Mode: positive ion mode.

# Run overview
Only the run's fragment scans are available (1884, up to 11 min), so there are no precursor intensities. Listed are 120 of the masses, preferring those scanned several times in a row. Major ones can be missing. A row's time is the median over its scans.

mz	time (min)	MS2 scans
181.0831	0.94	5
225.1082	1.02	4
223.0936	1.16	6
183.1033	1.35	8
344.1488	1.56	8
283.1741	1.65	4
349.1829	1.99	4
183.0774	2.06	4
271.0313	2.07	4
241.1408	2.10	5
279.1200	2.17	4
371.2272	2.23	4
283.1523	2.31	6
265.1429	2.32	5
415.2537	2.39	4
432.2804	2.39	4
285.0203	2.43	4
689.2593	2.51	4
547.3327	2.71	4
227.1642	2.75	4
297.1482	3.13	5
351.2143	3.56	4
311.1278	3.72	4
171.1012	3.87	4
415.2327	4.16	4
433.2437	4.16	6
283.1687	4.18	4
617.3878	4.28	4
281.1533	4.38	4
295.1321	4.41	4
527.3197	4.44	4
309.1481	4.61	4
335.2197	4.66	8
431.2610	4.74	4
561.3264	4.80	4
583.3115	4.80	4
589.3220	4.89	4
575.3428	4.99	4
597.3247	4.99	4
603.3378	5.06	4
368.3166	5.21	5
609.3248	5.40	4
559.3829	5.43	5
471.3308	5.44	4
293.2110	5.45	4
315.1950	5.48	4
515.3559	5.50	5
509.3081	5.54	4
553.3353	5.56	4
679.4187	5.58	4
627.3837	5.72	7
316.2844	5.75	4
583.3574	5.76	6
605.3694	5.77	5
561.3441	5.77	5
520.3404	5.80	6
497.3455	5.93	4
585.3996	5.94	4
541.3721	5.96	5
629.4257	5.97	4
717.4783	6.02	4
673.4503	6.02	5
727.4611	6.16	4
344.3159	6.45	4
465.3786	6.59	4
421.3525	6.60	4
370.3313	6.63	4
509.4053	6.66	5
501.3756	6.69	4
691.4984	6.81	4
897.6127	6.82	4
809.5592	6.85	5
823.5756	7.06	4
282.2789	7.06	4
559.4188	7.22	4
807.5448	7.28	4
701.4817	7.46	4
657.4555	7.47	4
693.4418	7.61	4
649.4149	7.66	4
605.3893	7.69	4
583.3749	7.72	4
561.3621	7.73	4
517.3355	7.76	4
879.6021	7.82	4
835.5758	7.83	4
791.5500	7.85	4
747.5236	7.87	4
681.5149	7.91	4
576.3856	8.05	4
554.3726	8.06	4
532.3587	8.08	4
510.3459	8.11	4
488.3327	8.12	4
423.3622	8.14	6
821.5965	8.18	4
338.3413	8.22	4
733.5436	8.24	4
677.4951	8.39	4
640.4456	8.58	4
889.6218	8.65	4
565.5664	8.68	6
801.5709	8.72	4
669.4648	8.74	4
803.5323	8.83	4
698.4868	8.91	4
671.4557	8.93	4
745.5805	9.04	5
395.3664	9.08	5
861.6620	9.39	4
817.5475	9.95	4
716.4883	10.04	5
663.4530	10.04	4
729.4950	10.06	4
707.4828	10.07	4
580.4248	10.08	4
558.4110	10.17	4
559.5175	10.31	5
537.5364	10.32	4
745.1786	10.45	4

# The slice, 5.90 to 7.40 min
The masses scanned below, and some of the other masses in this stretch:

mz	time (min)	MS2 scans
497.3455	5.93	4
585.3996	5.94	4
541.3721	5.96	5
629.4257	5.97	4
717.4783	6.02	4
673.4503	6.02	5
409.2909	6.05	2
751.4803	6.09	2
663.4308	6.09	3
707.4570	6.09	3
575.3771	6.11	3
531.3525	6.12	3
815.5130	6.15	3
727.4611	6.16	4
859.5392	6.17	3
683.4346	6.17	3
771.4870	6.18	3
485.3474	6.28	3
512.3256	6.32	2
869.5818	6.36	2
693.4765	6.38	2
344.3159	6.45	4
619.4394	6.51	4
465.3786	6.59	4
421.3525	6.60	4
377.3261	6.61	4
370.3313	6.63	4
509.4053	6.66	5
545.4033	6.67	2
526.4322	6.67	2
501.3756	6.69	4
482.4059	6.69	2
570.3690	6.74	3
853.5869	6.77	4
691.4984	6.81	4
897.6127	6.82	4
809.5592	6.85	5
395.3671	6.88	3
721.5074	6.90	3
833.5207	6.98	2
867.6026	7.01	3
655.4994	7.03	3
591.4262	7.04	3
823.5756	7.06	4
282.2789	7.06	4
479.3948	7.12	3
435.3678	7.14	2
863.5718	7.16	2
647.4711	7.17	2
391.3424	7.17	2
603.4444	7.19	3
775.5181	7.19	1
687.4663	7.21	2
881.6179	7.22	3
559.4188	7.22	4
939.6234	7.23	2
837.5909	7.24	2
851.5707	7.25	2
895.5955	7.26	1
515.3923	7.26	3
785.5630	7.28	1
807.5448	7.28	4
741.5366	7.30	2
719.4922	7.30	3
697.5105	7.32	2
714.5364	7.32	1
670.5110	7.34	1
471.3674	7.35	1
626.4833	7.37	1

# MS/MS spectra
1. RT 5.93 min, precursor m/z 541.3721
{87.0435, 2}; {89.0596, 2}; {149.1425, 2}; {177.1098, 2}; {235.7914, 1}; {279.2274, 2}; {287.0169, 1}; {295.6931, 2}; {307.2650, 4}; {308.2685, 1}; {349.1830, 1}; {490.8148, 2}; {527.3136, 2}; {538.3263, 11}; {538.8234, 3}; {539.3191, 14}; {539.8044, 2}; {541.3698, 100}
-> Fragments with one fitting formula: 89.0596 C4H9O2+, 87.0435 C4H7O2+.

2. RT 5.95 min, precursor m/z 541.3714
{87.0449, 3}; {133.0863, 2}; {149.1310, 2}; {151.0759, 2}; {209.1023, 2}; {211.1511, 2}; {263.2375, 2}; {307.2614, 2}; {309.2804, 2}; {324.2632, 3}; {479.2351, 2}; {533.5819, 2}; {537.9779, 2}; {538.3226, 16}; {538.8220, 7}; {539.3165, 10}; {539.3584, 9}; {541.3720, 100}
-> Fragments with one fitting formula: 133.0863 C6H13O3+.

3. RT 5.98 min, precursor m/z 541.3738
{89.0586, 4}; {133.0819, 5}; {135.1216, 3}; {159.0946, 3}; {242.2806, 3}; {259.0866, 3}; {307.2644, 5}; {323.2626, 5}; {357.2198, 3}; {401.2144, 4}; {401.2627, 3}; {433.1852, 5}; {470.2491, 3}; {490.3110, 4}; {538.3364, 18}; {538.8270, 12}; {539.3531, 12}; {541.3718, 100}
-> Ion formula probably C30H53O8+.

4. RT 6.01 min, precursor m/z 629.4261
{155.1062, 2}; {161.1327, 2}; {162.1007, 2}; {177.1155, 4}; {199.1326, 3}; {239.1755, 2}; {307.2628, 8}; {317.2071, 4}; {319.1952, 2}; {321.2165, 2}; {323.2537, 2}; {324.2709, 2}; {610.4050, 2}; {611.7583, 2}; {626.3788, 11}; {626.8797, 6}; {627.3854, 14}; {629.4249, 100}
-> Fragments with one fitting formula: 161.1327 C12H17+, 155.1062 C9H15O2+.

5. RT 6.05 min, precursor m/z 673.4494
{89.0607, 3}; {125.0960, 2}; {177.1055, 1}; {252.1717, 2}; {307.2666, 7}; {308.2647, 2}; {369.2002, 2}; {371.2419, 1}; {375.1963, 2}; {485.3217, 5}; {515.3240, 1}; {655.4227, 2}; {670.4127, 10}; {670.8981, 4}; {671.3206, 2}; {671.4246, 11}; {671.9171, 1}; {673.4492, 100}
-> Fragments with one fitting formula: 125.0960 C8H13O+.

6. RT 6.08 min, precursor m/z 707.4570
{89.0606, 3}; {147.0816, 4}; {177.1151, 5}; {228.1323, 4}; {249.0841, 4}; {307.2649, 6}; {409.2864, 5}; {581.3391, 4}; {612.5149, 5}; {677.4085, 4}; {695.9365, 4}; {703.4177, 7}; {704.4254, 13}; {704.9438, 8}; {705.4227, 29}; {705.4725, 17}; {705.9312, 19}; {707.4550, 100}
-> Ion formula probably C34H68NaO13+. A better scan would help confirm this.

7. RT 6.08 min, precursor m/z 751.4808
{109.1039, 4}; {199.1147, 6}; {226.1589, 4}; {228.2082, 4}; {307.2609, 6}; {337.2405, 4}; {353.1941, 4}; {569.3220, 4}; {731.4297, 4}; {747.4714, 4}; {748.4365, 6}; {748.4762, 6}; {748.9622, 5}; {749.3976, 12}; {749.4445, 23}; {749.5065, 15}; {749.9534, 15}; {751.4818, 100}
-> Ion formula probably C36H72NaO14+. A better scan would help confirm this.

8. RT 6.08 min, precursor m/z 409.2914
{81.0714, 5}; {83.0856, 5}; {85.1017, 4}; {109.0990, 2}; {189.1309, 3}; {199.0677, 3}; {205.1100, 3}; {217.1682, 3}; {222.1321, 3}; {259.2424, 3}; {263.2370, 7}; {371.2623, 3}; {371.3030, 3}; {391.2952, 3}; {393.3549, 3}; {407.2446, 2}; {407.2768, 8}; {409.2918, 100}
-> Fragments with one fitting formula: 85.1017 C6H13+, 83.0856 C6H11+.

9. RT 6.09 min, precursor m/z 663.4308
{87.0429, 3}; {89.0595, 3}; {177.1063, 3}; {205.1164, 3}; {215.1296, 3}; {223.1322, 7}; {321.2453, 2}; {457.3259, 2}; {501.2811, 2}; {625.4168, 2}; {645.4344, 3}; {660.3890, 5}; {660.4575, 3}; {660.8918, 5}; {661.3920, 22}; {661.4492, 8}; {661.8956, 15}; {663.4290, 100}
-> Ion formula probably C32H64NaO12+. This ion alone may not settle the call.

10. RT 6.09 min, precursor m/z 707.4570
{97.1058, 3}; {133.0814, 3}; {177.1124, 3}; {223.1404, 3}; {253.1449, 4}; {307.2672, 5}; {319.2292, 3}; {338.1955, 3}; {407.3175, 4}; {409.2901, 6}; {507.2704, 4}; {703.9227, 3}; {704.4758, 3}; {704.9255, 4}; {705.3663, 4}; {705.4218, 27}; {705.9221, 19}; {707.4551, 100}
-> Ion formula probably C34H68NaO13+. A better scan would help confirm this.

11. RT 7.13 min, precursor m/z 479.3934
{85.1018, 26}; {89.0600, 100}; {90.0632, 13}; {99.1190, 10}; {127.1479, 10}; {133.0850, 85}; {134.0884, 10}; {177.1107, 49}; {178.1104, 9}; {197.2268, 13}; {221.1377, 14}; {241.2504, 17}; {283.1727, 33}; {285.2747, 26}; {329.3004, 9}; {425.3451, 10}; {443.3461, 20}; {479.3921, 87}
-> Likely formula C26H54O7 ([M+H]+, ion C26H55O7+). A better scan would help confirm this.
Possible structures for C26H54O7 [M+H]+ (probability):
  3,6,9,12,15,18-Hexaoxadotriacontan-1-ol, CCCCCCCCCCCCCCOCCOCCOCCOCCOCCOCCO (0.28)
  CCCCCCCCCCOCCOCCOCCOCCOCCOCCCCCCO (0.03)
  none of these (0.69)
Peak formulas, by exact mass:
  479.3921: precursor
  197.2268: C14H29+
  127.1479: C9H19+
  85.1018: C6H13+

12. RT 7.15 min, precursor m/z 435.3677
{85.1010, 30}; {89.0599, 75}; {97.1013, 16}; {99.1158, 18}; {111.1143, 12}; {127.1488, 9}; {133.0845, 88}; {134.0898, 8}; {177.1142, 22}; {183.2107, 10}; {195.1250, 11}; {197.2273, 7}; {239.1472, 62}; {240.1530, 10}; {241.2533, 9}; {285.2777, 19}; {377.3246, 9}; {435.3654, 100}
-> Composition C24H51O6+; not identified further. A better scan would help confirm this.

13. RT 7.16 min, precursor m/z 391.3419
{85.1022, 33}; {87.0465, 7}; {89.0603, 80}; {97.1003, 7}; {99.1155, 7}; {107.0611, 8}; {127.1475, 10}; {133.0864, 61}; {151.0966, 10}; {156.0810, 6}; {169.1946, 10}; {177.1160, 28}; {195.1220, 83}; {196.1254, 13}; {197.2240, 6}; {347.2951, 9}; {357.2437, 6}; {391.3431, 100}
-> Likely formula C22H46O5 ([M+H]+, ion C22H47O5+). A better scan would help confirm this.
Possible structures for C22H46O5 [M+H]+ (probability):
  2-[2-[2-(2-tetradecoxyethoxy)ethoxy]ethoxy]ethanol, CCCCCCCCCCCCCCOCCOCCOCCOCCO (0.27)
  2-[2-[2-(2-tetradecan-6-yloxyethoxy)ethoxy]ethoxy]ethanol, CCCCCCCCC(CCCCC)OCCOCCOCCOCCO (0.05)
  1-[2-[2-[2-(2-hexoxyethoxy)ethoxy]ethoxy]ethoxy]octane, CCCCCCCCOCCOCCOCCOCCOCCCCCC (0.05)
  1-[2-[2-[2-(2-heptoxyethoxy)ethoxy]ethoxy]ethoxy]heptane, CCCCCCCOCCOCCOCCOCCOCCCCCCC (0.04)
  2-[2-[2-(2-tetradecan-4-yloxyethoxy)ethoxy]ethoxy]ethanol, CCCCCCCCCCC(CCC)OCCOCCOCCOCCO (0.03)
  none of these (0.56)
Peak formulas, by exact mass:
  391.3431: precursor
  195.1220: C8H19O5+
  169.1946: C12H25+
  151.0966: C6H15O4+
  127.1475: C9H19+
  97.1003: C7H13+

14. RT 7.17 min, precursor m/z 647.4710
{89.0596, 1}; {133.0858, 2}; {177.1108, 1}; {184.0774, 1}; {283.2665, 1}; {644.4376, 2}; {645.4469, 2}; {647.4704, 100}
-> Fragments with one fitting formula: 133.0858 C6H13O3+, 89.0596 C4H9O2+.

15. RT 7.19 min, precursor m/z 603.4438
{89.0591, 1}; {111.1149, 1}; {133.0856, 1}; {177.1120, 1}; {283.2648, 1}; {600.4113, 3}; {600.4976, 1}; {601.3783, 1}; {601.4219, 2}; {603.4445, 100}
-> Ion formula probably C31H64NaO9+. This ion alone may not settle the call.

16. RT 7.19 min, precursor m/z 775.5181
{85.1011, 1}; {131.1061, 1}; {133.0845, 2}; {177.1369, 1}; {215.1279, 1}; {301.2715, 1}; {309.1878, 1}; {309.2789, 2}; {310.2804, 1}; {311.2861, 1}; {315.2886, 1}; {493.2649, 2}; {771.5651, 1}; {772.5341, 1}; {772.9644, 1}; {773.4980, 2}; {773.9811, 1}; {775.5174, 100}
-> Fragments with one fitting formula: 85.1011 C6H13+.

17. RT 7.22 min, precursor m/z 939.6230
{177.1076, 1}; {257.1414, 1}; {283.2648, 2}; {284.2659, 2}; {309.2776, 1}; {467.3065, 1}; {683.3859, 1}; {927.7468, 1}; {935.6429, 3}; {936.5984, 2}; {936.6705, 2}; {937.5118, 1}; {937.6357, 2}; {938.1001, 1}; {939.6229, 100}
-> Ion formula probably C46H92NaO17+. A better scan would help confirm this.

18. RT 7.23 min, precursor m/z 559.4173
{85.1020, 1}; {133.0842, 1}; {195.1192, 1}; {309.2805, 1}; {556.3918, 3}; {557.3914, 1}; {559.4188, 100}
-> Ion formula probably C29H60NaO8+. A better scan would help confirm this.

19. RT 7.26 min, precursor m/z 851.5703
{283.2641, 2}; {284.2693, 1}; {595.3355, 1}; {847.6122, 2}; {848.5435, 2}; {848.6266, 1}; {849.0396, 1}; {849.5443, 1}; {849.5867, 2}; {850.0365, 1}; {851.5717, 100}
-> Ion formula probably C42H84NaO15+. This ion alone may not settle the call.

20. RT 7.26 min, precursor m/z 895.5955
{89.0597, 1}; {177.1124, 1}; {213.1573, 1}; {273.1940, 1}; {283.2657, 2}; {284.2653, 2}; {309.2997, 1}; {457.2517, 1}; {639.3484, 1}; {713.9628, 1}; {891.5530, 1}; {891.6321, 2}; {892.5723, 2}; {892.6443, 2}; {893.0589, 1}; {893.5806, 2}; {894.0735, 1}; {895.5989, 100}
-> Ion formula probably C44H88NaO16+. This ion alone may not settle the call.

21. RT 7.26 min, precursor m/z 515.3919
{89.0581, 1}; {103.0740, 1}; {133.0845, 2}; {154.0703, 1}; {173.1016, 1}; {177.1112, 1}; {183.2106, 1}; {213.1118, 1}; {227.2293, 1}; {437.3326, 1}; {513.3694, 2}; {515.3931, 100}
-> Ion formula probably C27H56NaO7+. A better scan would help confirm this.

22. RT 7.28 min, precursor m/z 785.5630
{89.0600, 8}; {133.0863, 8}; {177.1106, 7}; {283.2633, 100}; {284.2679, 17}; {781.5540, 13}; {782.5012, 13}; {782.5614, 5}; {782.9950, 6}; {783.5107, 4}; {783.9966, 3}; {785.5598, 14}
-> Ion formula probably C40H81O14+. This ion alone may not settle the call.
Peak formulas, by exact mass:
  785.5598: precursor
  283.2633: C18H35O2+
  133.0863: C6H13O3+
  89.0600: C4H9O2+

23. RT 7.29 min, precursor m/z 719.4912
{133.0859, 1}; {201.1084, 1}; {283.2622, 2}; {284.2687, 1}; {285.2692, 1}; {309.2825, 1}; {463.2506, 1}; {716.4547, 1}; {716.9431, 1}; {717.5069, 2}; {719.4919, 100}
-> Tentatively CCCCCCCCCCCCCCCC(=O)OCCOCCOCCOCCOCCOCCOCCOCCOCCOCCO or a related isomer (C36H72O12, [M+Na]+).

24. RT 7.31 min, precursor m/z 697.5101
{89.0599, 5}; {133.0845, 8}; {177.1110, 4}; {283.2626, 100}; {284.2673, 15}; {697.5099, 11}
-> Elutes with scan 23, and the two masses fit one molecule, C36H72O12, as [M+Na]+ there and [M+H]+ here. So this ion is probably C36H73O12+.
Peak formulas, by exact mass:
  697.5099: precursor
  283.2626: C18H35O2+
  177.1110: C8H17O4+
  89.0599: C4H9O2+

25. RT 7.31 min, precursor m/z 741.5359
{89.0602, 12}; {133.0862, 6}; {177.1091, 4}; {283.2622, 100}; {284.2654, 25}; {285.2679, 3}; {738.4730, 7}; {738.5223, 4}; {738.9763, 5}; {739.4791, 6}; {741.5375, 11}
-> Tentatively CCCCCCCCCCCCCCCC(=O)OCCOCCOCCOCCOCCOCCOCCOCCOCCOCCOCCO or a related isomer (C38H76O13, [M+H]+).
Peak formulas, by exact mass:
  741.5375: precursor
  283.2622: C18H35O2+
  133.0862: C6H13O3+
  89.0602: C4H9O2+

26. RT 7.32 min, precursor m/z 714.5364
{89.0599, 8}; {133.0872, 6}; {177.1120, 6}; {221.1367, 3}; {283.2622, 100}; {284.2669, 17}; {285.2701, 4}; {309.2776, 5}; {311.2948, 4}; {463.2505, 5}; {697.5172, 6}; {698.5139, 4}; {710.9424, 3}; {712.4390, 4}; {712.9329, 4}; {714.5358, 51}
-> Appears at about the same time as scan 23, and the two masses fit one molecule, C36H72O12, as [M+Na]+ there and [M+NH4]+ here. That would make the ion C36H76NO12+.
Peak formulas, by exact mass:
  714.5358: precursor
  309.2776: C20H37O2+
  283.2622: C18H35O2+
  177.1120: C8H17O4+
  89.0599: C4H9O2+

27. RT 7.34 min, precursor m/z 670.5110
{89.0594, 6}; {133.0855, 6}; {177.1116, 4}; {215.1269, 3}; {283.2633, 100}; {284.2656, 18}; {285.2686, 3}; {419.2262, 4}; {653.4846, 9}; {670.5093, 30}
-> Tentatively CCCCCCCCCCCCCCCC(=O)OCCOCCOCCOCCOCCOCCOCCOCCOCCO or a related isomer (C34H68O11, [M+NH4]+). Class: Fatty Acyls.
Peak formulas, by exact mass:
  670.5093: precursor
  653.4846: C34H69O11+
  283.2633: C18H35O2+
  177.1116: C8H17O4+
  133.0855: C6H13O3+
  89.0594: C4H9O2+

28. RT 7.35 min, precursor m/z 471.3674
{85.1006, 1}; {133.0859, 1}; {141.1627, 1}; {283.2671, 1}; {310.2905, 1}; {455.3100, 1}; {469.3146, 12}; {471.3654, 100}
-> Composition C27H51O6+; not identified further. A better scan would help confirm this.

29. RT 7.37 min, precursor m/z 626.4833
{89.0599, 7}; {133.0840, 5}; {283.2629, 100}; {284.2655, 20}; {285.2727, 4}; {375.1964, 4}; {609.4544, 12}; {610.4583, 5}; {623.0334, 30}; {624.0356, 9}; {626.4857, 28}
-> Tentatively CCCCCCCCCCCCCCCC(=O)OCCOCCOCCOCCOCCOCCOCCOCCO or a related isomer (C32H64O10, [M+NH4]+). Class: Fatty Acyls.
Peak formulas, by exact mass:
  626.4857: precursor
  609.4544: C32H65O10+
  283.2629: C18H35O2+
  89.0599: C4H9O2+

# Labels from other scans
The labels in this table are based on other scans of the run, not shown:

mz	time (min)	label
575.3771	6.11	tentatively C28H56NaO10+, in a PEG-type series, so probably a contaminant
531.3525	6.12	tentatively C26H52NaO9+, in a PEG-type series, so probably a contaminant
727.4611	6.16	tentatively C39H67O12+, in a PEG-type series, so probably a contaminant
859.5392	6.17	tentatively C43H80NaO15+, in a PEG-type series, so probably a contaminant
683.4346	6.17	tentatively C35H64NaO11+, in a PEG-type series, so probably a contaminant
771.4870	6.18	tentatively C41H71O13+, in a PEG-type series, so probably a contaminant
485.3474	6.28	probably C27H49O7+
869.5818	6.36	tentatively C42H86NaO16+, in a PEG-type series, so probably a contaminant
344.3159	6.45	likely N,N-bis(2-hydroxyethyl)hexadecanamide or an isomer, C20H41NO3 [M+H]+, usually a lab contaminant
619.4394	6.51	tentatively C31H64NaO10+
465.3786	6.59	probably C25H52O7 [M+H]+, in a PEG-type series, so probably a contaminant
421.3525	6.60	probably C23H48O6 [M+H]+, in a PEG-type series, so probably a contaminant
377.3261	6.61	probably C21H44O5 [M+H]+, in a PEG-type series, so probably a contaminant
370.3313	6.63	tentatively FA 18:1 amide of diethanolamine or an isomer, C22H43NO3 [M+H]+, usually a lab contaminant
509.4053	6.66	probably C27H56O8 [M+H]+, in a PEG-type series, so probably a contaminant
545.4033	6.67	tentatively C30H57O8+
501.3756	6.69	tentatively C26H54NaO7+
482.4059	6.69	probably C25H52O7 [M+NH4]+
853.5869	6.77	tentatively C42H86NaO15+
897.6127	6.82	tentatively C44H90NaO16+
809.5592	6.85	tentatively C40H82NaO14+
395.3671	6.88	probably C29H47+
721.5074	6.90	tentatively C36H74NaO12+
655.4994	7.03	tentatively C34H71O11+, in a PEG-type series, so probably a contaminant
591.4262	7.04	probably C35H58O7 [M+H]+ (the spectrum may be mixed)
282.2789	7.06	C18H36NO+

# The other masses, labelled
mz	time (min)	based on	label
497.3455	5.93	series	probably a PEG-type polymer or detergent, one of a series with steps of C2H4O
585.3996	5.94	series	probably a PEG-type polymer or detergent, one of a series with steps of C2H4O
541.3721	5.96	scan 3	tentatively C30H53O8+, in a PEG-type series, so probably a contaminant
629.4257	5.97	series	probably a PEG-type polymer or detergent, one of a series with steps of C2H4O
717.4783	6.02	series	probably a PEG-type polymer or detergent, one of a series with steps of C2H4O
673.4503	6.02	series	probably a PEG-type polymer or detergent, one of a series with steps of C2H4O
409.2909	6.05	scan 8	not assigned
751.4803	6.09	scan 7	tentatively C36H72NaO14+, in a PEG-type series, so probably a contaminant
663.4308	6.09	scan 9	tentatively C32H64NaO12+, in a PEG-type series, so probably a contaminant
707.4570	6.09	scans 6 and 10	tentatively C34H68NaO13+, in a PEG-type series, so probably a contaminant
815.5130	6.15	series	probably a PEG-type polymer or detergent, one of a series with steps of C2H4O
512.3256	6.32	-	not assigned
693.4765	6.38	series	probably a PEG-type polymer or detergent, one of a series with steps of C2H4O
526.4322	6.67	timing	probably [M+NH4]+ of the molecule that gives 509.4053 (C27H56O8), in a PEG-type series, so probably a contaminant
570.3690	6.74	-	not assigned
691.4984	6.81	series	probably a PEG-type polymer or detergent, one of a series with steps of C2H4O
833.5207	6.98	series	probably a PEG-type polymer or detergent, one of a series with steps of C2H4O
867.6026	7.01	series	probably a PEG-type polymer or detergent, one of a series with steps of C2H4O
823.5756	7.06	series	probably a PEG-type polymer or detergent, one of a series with steps of C2H4O
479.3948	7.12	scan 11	probably C26H54O7 [M+H]+, in a PEG-type series, so probably a contaminant
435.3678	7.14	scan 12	probably C24H51O6+, in a PEG-type series, so probably a contaminant
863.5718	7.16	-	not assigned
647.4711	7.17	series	probably a PEG-type polymer or detergent, one of a series with steps of C2H4O
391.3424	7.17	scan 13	probably C22H46O5 [M+H]+, in a PEG-type series, so probably a contaminant
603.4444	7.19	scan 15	tentatively C31H64NaO9+, in a PEG-type series, so probably a contaminant
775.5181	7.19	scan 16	not assigned
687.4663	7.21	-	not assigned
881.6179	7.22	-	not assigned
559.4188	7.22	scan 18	tentatively C29H60NaO8+, in a PEG-type series, so probably a contaminant
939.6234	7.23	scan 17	tentatively C46H92NaO17+
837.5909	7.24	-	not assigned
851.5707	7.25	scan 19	tentatively C42H84NaO15+
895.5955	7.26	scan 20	tentatively C44H88NaO16+
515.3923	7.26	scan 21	tentatively C27H56NaO7+, in a PEG-type series, so probably a contaminant
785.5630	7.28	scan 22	tentatively C40H81O14+
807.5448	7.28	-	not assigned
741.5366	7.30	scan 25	tentatively CCCCCCCCCCCCCCCC(=O)OCCOCCOCCOCCOCCOCCOCCOCCOCCOCCOCCO or an isomer, C38H76O13 [M+H]+, usually a lab contaminant
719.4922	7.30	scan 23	tentatively CCCCCCCCCCCCCCCC(=O)OCCOCCOCCOCCOCCOCCOCCOCCOCCOCCO or an isomer, C36H72O12 [M+Na]+, usually a lab contaminant
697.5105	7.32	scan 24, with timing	probably [M+H]+ of the molecule that gives 719.4922 (C36H72O12), usually a lab contaminant
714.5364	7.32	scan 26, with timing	probably [M+NH4]+ of the molecule that gives 719.4922 (C36H72O12), usually a lab contaminant
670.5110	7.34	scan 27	tentatively CCCCCCCCCCCCCCCC(=O)OCCOCCOCCOCCOCCOCCOCCOCCOCCO or an isomer, C34H68O11 [M+NH4]+, usually a lab contaminant
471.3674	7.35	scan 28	probably C27H51O6+, in a PEG-type series, so probably a contaminant
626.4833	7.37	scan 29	tentatively CCCCCCCCCCCCCCCC(=O)OCCOCCOCCOCCOCCOCCOCCOCCO or an isomer, C32H64O10 [M+NH4]+, usually a lab contaminant

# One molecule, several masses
- At 6.66 min, 2 masses probably come from one molecule, C27H56O8, in a PEG-type series, so probably a contaminant: 509.4053 [M+H]+ and 526.4322 [M+NH4]+.
- At 7.30 min, 3 masses probably come from one molecule, tentatively CCCCCCCCCCCCCCCC(=O)OCCOCCOCCOCCOCCOCCOCCOCCOCCOCCO or an isomer (C36H72O12), usually a lab contaminant: 719.4922 [M+Na]+, 697.5105 [M+H]+ and 714.5364 [M+NH4]+.